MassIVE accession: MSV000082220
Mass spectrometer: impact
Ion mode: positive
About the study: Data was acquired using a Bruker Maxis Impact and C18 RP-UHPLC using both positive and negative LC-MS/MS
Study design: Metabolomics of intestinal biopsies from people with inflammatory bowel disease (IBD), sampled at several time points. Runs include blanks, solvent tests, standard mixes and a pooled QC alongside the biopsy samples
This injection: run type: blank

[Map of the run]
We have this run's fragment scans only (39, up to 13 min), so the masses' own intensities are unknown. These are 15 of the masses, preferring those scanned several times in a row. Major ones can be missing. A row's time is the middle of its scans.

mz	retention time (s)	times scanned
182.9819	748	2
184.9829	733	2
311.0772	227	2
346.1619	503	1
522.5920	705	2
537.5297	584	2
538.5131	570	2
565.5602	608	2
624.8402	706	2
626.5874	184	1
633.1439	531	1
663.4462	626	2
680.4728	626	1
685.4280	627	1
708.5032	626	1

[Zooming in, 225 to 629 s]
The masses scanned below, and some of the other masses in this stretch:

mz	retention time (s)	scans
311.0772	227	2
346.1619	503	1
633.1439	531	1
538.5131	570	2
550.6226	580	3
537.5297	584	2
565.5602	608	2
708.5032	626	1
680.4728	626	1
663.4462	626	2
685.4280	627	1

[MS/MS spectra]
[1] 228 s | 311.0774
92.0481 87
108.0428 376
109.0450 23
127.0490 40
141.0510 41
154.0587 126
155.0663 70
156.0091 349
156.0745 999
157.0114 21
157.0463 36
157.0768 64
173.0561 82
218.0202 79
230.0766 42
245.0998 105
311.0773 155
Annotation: The ion is C12H15N4O4S+. This scan alone may not settle the call. Some main peaks are unassigned, so the spectrum may be mixed.

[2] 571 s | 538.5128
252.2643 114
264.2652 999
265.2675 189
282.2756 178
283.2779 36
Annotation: Ion C34H68NO3+, likely [M+H]+ of C34H67NO3; structure open. Likely class: Sphingolipids. This scan alone may not settle the call.
Peak formulas, by exact mass: 282.2756 C18H36NO+ | 264.2652 C18H34N+

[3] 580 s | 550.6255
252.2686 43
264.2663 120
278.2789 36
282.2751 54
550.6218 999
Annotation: Best ion formula, uncertain: C38H80N+.

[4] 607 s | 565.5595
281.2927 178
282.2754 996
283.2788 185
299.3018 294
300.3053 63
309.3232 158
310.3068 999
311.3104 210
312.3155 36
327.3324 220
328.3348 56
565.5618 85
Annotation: [M+H]+ of C36H72N2O2; a weak lead is N-[2-(hexadecanoylamino)ethyl]octadecanamide, CCCCCCCCCCCCCCCCCC(=O)NCCNC(=O)CCCCCCCCCCCCCCC or something close to it. This scan alone may not settle the call.
Peak formulas, by exact mass: 565.5618 C36H73N2O2+ (precursor) | 310.3068 C20H40NO+ | 309.3232 C20H41N2+ | 299.3018 C18H39N2O+ | 282.2754 C18H36NO+ | 281.2927 C18H37N2+

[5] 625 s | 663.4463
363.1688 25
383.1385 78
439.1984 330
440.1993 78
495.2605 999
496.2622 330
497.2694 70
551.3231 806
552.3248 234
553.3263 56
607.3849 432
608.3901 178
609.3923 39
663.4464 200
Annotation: Likely Tris(2,4-di-tert-butylphenyl)phosphate, CC(C)(C)c1ccc(OP(=O)(Oc2ccc(C(C)(C)C)cc2C(C)(C)C)Oc2ccc(C(C)(C)C)cc2C(C)(C)C)c(C(C)(C)C)c1 (C42H63O4P, [M+H]+). Likely class: Organic phosphoric acids and derivatives.
Peak formulas, by exact mass: 663.4464 C42H64O4P+ (precursor) | 607.3849 C38H56O4P+ | 551.3231 C34H48O4P+ | 495.2605 C30H40O4P+ | 439.1984 C26H32O4P+ | 383.1385 C22H24O4P+
Candidates for C42H63O4P [M+H]+, with the chance of each: 0.84 Tris(2,4-di-tert-butylphenyl)phosphate, CC(C)(C)c1ccc(OP(=O)(Oc2ccc(C(C)(C)C)cc2C(C)(C)C)Oc2ccc(C(C)(C)C)cc2C(C)(C)C)c(C(C)(C)C)c1 | 0.16 not listed

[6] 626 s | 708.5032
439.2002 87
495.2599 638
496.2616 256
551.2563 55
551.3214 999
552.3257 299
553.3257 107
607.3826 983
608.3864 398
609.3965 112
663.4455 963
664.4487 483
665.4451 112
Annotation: Neutral losses: C2H7N to 663.4455. Candidate ion formulas, none certain: C40H70NO9+ 0.16. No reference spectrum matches.

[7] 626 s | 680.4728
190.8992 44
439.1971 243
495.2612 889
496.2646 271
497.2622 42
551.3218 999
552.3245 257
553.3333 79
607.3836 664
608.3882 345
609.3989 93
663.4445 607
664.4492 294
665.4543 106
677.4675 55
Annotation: Elutes with scan 5, and the two masses fit one molecule, C42H63O4P, as [M+H]+ there and [M+NH4]+ here. That would make the ion C42H67NO4P+.
Peak formulas, by exact mass: 663.4445 C42H64O4P+ | 609.3989 C38H58O4P+ | 608.3882 C37H55NO4P+ | 607.3836 C38H56O4P+ | 551.3218 C34H48O4P+ | 495.2612 C30H40O4P+ | 439.1971 C26H32O4P+

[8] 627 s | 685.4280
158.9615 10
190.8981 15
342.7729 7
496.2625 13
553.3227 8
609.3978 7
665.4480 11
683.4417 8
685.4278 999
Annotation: Elutes with scan 5, and the two masses fit one molecule, C42H63O4P, as [M+H]+ there and [M+Na]+ here. That would make the ion C42H63NaO4P+.

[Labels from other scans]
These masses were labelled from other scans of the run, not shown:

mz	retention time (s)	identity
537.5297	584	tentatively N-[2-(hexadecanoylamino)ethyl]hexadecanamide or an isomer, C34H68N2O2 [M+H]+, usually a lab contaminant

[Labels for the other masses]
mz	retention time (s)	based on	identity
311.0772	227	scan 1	probably C12H15N4O4S+ (the spectrum may be mixed)
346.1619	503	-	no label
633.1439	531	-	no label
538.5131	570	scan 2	probably C34H67NO3 [M+H]+
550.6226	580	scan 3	tentatively C38H80N+
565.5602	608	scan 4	tentatively N-[2-(hexadecanoylamino)ethyl]octadecanamide or an isomer, C36H72N2O2 [M+H]+, usually a lab contaminant
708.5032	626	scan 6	no label
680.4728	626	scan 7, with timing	probably [M+NH4]+ of the molecule that gives 663.4462 (likely Tris(2,4-di-tert-butylphenyl)phosphate), usually a lab contaminant
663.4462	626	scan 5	likely Tris(2,4-di-tert-butylphenyl)phosphate, C42H63O4P [M+H]+, usually a lab contaminant
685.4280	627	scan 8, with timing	probably [M+Na]+ of the molecule that gives 663.4462 (likely Tris(2,4-di-tert-butylphenyl)phosphate), usually a lab contaminant

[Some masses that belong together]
- At 626 s, 3 masses probably come from one molecule, likely Tris(2,4-di-tert-butylphenyl)phosphate (C42H63O4P), usually a lab contaminant: 663.4462 [M+H]+, 685.4280 [M+Na]+ and 680.4728 [M+NH4]+.